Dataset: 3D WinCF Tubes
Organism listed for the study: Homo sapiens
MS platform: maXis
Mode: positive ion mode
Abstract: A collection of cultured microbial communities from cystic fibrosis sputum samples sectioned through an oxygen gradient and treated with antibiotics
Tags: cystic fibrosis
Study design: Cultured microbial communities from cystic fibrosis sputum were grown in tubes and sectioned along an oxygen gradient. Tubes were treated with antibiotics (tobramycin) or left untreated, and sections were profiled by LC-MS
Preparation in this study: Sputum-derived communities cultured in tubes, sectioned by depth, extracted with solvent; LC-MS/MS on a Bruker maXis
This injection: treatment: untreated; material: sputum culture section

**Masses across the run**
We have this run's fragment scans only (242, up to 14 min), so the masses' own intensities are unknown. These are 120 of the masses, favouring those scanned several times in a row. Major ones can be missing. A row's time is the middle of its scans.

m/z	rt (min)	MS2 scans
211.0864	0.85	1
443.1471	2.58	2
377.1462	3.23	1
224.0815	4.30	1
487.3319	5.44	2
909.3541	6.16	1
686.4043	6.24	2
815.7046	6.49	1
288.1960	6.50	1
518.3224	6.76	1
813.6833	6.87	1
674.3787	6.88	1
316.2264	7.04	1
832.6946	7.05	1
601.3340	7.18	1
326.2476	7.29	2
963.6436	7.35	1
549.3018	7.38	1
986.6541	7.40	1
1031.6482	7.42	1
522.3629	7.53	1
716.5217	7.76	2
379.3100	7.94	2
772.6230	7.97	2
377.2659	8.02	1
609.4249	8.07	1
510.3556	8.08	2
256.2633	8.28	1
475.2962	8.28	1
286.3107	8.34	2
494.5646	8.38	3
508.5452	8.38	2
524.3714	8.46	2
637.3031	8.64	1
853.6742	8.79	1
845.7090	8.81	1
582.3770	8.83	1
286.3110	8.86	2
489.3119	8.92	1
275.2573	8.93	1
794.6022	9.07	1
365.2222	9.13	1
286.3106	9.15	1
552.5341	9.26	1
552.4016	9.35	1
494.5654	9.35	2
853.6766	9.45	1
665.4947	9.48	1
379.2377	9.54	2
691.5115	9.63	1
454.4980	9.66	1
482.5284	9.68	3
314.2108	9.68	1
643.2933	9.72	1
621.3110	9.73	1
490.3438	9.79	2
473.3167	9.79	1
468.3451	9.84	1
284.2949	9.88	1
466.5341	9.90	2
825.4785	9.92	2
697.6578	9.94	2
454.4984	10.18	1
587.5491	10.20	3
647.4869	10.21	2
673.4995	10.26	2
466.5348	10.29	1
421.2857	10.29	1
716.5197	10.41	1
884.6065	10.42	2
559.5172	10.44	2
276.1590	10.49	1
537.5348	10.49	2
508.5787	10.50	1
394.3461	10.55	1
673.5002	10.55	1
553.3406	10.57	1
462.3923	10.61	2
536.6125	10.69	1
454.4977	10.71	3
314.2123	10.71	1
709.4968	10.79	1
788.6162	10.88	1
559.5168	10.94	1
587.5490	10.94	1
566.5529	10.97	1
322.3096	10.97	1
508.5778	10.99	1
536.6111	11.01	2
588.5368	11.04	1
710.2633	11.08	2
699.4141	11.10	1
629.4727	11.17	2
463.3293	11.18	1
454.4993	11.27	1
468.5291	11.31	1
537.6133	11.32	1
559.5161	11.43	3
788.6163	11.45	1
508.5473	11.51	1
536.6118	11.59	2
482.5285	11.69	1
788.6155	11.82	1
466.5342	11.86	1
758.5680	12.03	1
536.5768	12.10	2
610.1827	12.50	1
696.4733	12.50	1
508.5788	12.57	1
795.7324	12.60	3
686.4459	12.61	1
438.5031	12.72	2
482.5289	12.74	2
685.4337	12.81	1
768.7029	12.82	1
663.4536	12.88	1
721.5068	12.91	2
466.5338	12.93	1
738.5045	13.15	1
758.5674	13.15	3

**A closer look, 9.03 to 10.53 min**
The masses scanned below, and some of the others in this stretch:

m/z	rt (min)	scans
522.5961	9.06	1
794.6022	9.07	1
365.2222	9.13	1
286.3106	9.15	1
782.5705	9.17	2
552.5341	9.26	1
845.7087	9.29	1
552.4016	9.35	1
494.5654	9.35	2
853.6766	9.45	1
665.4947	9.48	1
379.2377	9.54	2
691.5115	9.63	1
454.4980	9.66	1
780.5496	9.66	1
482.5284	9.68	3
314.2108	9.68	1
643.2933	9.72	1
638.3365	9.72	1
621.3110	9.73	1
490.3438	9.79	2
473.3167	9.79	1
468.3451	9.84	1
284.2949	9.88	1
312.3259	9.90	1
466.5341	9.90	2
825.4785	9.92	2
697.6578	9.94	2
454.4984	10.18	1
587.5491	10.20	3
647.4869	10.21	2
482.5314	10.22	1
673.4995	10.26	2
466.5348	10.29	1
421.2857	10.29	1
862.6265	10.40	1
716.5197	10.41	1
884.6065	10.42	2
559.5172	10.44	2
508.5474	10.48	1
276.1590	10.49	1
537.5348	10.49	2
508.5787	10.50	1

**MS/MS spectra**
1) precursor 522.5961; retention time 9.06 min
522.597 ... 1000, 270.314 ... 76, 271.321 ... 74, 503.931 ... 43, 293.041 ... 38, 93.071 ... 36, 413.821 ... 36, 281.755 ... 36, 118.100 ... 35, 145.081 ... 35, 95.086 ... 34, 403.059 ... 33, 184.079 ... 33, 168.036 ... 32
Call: Best ion formula, uncertain: C36H76N+.

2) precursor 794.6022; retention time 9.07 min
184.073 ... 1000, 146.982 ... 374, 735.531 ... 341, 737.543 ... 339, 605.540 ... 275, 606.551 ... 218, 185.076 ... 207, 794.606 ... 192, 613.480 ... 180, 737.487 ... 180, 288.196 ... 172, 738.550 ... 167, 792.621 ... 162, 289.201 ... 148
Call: A weak lead: PC O-38:4;O, C46H86NO8P, [M+H-H2O]+.
Fragment ions:
184.073: C5H15NO4P+
288.196: C18H26NO2+
606.551: C35H77NO4P+
735.531: C43H76O7P+ (C3H9N lost)
737.543: C43H78O7P+ (C3H7N lost)
794.606: C46H85NO7P+ (precursor)

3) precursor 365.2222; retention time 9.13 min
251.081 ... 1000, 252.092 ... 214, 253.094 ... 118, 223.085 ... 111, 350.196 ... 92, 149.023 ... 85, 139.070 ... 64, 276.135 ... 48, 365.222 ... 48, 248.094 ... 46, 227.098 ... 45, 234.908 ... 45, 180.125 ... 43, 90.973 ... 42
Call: Likely formula C23H28N2O2 ([M+H]+, ion C23H29N2O2+). This scan alone may not settle the call.
Fragment ions:
223.085: C14H11N2O+
251.081: C15H11N2O2+
365.222: C23H29N2O2+ (precursor)
Possible structures for C23H28N2O2 [M+H]+ (probability):
CCCCCNc1ccc(NCCCC)c2c1C(=O)c1ccccc1C2=O (in silico), p=4%
CCCCNc1ccc(N(C)CCCC)c2c1C(=O)c1ccccc1C2=O (in silico), p=4%
1-(butylamino)-4-(3-methylbutylamino)anthracene-9,10-dione, CCCCNc1ccc(NCCC(C)C)c2c1C(=O)c1ccccc1C2=O, p=3%
something else, p=89%

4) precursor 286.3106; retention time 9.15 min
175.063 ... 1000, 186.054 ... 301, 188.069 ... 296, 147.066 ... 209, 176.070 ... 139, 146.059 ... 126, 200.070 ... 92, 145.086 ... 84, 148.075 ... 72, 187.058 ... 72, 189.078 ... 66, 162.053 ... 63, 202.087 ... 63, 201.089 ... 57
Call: Best ion formula, uncertain: C18H40NO+. This scan alone may not settle the call. Much of the strong signal is not assigned to this ion.

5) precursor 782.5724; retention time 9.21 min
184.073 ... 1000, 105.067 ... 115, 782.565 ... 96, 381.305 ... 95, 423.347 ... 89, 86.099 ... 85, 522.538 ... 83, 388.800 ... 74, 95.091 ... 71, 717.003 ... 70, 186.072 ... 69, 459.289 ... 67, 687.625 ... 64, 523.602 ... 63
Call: Likely formula C44H80NO8P ([M+H]+, ion C44H81NO8P+).
Fragment ions:
184.073: C5H15NO4P+
423.347: C26H47O4+
459.289: C24H44O6P+
782.565: C44H81NO8P+ (precursor)

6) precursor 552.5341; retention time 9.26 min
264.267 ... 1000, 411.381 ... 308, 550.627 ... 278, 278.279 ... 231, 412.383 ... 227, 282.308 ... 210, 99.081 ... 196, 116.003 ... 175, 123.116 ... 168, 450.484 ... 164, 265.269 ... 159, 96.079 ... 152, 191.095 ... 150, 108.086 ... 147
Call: A weak lead: Cer 35:1;O2, C35H69NO3, [M+H]+.

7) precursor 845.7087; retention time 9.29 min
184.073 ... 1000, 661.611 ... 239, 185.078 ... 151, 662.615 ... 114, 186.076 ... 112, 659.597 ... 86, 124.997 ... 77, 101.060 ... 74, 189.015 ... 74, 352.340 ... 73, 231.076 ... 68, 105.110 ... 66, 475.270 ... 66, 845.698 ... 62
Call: Probably PC O-40:2, C48H94NO7P, as [M+NH4]+.
Fragment ions:
101.060: C5H9O2+
124.997: C4HN2O3+
184.073: C5H15NO4P+
845.698: C48H98N2O7P+ (precursor)

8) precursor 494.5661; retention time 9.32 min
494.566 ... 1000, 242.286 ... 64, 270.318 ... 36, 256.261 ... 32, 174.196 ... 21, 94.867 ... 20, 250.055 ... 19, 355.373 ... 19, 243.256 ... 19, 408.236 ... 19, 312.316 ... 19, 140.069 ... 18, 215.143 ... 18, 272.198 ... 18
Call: Best ion formula, uncertain: C34H72N+.

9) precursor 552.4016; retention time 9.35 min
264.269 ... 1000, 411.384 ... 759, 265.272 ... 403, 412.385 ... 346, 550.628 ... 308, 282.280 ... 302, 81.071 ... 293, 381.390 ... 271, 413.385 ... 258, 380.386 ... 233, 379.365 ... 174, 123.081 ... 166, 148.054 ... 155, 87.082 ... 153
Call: lysophosphatidylethanolamine; LPE 23:0; C28H58NO7P; [M+H]+.
Fragment ions:
87.082: C5H11O+
123.081: C8H11O+
264.269: C18H34N+
282.280: C18H36NO+
380.386: C25H50NO+
411.384: C26H51O3+

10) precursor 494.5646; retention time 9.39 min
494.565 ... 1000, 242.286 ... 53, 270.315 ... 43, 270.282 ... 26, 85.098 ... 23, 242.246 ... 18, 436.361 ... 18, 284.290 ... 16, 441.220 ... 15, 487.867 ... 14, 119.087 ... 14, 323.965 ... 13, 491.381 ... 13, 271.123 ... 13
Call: Best ion formula, uncertain: C34H72N+.

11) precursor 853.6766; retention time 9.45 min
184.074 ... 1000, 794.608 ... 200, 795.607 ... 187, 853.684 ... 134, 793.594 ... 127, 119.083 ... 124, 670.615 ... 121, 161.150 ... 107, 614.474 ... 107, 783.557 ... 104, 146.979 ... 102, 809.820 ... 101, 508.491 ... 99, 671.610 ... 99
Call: Best ion formula, uncertain: C49H94N2O7P+.
Fragment ions:
670.615: C44H80NO3+
794.608: C46H85NO7P+ (C3H9N lost)
853.684: C49H94N2O7P+ (precursor)

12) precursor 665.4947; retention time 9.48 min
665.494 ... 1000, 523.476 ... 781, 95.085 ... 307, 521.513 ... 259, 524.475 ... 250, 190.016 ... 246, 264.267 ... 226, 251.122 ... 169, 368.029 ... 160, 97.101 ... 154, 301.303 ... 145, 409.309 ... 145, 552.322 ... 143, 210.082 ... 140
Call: Best ion formula, uncertain: C35H71NO8P+. What was isolated is the M+1 isotope of that ion.

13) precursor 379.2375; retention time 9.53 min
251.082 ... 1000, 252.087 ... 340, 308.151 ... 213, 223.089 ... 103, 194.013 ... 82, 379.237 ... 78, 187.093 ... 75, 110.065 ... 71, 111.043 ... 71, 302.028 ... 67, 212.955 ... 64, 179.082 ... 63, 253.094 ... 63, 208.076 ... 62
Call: Likely formula C24H30N2O2 ([M+H]+, ion C24H31N2O2+). Class: Anthracenes.
Fragment ions:
111.043: C6H7O2+
179.082: C9H11N2O2+
208.076: C14H10NO+
251.082: C15H11N2O2+
379.237: C24H31N2O2+ (precursor)
Possible structures for C24H30N2O2 [M+H]+ (probability):
1,4-bis(pentylamino)anthracene-9,10-dione, CCCCCNc1ccc(NCCCCC)c2c1C(=O)c1ccccc1C2=O, p=30%
CCCCCNc1ccc(NCCC(C)C)c2c1C(=O)c1ccccc1C2=O (in silico), p=4%
something else, p=66%

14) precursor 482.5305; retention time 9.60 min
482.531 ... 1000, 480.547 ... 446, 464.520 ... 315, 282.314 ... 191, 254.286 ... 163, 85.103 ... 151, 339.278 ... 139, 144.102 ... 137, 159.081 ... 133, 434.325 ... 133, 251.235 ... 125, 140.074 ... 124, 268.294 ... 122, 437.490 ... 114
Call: Precursor loses H2O to 464.520. Small ions: 144.102 C7H14NO2+.

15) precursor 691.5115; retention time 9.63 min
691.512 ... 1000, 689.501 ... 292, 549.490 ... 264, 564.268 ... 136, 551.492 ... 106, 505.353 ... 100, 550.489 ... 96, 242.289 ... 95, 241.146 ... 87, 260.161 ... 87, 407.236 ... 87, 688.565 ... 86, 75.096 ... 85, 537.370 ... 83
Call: Best ion formula, uncertain: C39H72NaO8+. The call may need more than this one scan.

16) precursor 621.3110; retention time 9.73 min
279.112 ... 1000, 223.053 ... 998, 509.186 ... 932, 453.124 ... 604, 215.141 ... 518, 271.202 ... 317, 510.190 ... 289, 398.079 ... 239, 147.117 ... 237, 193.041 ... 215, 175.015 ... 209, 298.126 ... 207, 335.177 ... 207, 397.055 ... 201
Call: Likely formula C33H50O7P2 ([M+H]+, ion C33H51O7P2+).
Fragment ions:
147.117: C11H15+
175.015: C6H8O4P+
215.141: C15H19O+
453.124: C21H27O7P2+
509.186: C25H35O7P2+
Possible structures for C33H50O7P2 [M+H]+ (probability):
CC(C)(C)c1ccc(OP2OCC3(CO2)COP(=O)(Oc2ccc(C(C)(C)C)cc2C(C)(C)C)OC3)c(C(C)(C)C)c1, p=45%
something else, p=55%

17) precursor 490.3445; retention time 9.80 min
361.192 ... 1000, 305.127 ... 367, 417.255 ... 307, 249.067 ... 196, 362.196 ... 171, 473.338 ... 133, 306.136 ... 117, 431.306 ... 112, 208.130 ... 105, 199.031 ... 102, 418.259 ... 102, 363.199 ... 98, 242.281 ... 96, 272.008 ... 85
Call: Best ion formula, uncertain: C31H44N3O2+. This scan alone may not settle the call.
Fragment ions:
242.281: C16H36N+
249.067: C15H9N2O2+
305.127: C19H17N2O2+
361.192: C23H25N2O2+
417.255: C27H33N2O2+ (C4H11N lost)
431.306: C29H39N2O+ (C2H5NO lost)

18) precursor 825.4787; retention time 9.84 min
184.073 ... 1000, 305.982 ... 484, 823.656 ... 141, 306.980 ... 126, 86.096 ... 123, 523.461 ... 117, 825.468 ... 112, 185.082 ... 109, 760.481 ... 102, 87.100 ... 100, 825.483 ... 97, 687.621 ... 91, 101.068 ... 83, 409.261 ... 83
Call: Small ions: 86.096 C5H12N+.

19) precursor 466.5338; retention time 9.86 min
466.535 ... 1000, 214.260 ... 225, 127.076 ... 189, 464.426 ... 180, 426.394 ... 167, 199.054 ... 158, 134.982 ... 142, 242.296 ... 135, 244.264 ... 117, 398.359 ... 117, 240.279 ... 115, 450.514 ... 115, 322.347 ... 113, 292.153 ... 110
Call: Best ion formula, uncertain: C32H68N+. Much of the strong signal is not assigned to this ion.

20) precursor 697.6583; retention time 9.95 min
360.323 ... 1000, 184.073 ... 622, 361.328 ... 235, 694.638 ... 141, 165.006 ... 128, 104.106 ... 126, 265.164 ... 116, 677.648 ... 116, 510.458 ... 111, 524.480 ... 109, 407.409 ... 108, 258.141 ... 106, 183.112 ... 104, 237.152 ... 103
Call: Precursor loses HF to 677.648. Small ions: 104.106 C5H14NO+.

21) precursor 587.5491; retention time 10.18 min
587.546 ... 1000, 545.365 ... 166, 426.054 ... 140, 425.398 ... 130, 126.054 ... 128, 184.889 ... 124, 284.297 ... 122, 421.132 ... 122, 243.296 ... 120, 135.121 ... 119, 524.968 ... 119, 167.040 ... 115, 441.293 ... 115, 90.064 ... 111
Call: Ion formula C36H72N2NaO2+; adduct and structure open. Another ion of the same compound would help confirm this.

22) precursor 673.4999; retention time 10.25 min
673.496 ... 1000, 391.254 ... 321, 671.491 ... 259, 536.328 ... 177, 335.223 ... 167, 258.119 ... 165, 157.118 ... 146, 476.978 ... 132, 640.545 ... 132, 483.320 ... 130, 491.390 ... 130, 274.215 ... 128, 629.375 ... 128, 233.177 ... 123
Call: Best ion formula, uncertain: C39H70NaO7+. Another ion of the same compound would help confirm this. Much of the strong signal is not assigned to this ion.

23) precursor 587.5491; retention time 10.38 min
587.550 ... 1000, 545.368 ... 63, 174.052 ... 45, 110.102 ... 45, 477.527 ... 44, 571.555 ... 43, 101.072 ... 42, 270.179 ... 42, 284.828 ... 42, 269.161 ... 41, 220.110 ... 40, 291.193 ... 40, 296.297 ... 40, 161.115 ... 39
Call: Ion formula C36H72N2NaO2+; adduct and structure open. Another ion of the same compound would help confirm this.

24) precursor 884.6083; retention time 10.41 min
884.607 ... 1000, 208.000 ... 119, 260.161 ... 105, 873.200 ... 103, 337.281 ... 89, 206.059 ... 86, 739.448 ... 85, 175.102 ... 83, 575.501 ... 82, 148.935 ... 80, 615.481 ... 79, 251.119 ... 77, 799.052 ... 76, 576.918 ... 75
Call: Ion formula C46H87NNaO13+; adduct and structure open. Another ion of the same compound would help confirm this.

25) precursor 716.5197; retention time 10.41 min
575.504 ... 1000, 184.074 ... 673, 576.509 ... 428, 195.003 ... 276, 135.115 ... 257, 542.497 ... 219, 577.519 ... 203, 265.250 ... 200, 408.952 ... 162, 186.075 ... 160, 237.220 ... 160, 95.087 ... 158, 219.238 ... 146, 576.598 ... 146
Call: Ion formula C39H75NO8P+; adduct and structure open.
Fragment ions:
186.075: C8H12NO4+
237.220: C16H29O+
265.250: C18H33O+
575.504: C37H67O4+
577.519: C37H69O4+

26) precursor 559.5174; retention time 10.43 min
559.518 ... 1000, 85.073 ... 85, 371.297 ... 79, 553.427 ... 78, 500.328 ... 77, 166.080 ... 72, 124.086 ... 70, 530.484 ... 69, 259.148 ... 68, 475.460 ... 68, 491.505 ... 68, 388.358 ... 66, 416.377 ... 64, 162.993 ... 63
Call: Best ion formula, uncertain: C34H68N2NaO2+. Another ion of the same compound would help confirm this.

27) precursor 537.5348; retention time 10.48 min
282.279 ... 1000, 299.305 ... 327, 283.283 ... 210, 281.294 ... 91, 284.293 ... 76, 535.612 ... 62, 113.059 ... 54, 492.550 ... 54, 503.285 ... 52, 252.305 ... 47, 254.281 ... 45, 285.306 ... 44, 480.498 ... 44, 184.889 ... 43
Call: Best ion formula, uncertain: C34H69N2O2+.
Fragment ions:
113.059: C6H9O2+
281.294: C18H37N2+
282.279: C18H36NO+
284.293: C18H38NO+
299.305: C18H39N2O+
Possible structures for C34H68N2O2 [M+H]+ (probability):
N-[2-(hexadecanoylamino)ethyl]hexadecanamide, CCCCCCCCCCCCCCCC(=O)NCCNC(=O)CCCCCCCCCCCCCCC, p=20%
2-hexyl-N-[2-(2-hexyldecanoylamino)ethyl]decanamide, CCCCCCCCC(CCCCCC)C(=O)NCCNC(=O)C(CCCCCC)CCCCCCCC, p=5%
something else, p=75%

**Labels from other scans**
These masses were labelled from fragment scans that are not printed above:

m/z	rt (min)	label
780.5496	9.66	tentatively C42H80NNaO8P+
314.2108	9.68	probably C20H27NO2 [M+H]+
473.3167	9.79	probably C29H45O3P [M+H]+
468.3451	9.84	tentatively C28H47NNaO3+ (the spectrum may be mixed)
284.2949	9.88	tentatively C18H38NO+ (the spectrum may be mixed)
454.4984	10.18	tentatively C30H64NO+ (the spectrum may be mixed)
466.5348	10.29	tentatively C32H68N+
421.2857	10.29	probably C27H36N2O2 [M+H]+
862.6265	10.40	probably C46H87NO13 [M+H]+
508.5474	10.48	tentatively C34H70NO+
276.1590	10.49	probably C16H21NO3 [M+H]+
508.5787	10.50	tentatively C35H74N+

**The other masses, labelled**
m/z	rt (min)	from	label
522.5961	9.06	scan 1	tentatively C36H76N+
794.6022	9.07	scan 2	tentatively PC O-38:4;O, C46H86NO8P [M+H-H2O]+
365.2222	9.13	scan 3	probably C23H28N2O2 [M+H]+
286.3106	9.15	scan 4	tentatively C18H40NO+ (the spectrum may be mixed)
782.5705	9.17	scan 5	probably C44H80NO8P [M+H]+
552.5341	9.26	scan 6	tentatively Cer 35:1;O2, C35H69NO3 [M+H]+
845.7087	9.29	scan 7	likely PC O-40:2, C48H94NO7P [M+NH4]+
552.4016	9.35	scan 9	LPE 23:0, C28H58NO7P [M+H]+
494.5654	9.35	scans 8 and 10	tentatively C34H72N+
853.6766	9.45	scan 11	tentatively C49H94N2O7P+
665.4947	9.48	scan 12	perhaps an isotope peak of C35H71NO8P+
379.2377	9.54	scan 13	probably C24H30N2O2 [M+H]+
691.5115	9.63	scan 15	tentatively C39H72NaO8+
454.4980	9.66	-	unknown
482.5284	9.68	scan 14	unknown
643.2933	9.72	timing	probably [M+Na]+ of the molecule that gives 621.3110 (C33H50O7P2)
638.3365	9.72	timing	probably [M+NH4]+ of the molecule that gives 621.3110 (C33H50O7P2)
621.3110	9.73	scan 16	probably C33H50O7P2 [M+H]+
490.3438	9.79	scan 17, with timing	tentatively C31H44N3O2+, though it may just be [M+NH4]+ of the molecule that gives 473.3167 (C29H45O3P)
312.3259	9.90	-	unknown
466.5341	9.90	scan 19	tentatively C32H68N+ (the spectrum may be mixed)
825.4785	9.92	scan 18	unknown
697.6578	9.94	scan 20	unknown
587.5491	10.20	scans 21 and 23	probably C36H72N2NaO2+
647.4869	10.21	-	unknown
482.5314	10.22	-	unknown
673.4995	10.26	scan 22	tentatively C39H70NaO7+ (the spectrum may be mixed)
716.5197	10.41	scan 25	C39H75NO8P+
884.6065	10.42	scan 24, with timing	probably [M+Na]+ of the molecule that gives 862.6265 (C46H87NO13)
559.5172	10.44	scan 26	tentatively C34H68N2NaO2+
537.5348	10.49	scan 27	tentatively C34H69N2O2+

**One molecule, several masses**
- At 9.73 min, 3 masses probably come from one molecule, C33H50O7P2: 621.3110 [M+H]+, 643.2933 [M+Na]+ and 638.3365 [M+NH4]+.
- At 10.40 min, 2 masses probably come from one molecule, C46H87NO13: 862.6265 [M+H]+ and 884.6065 [M+Na]+.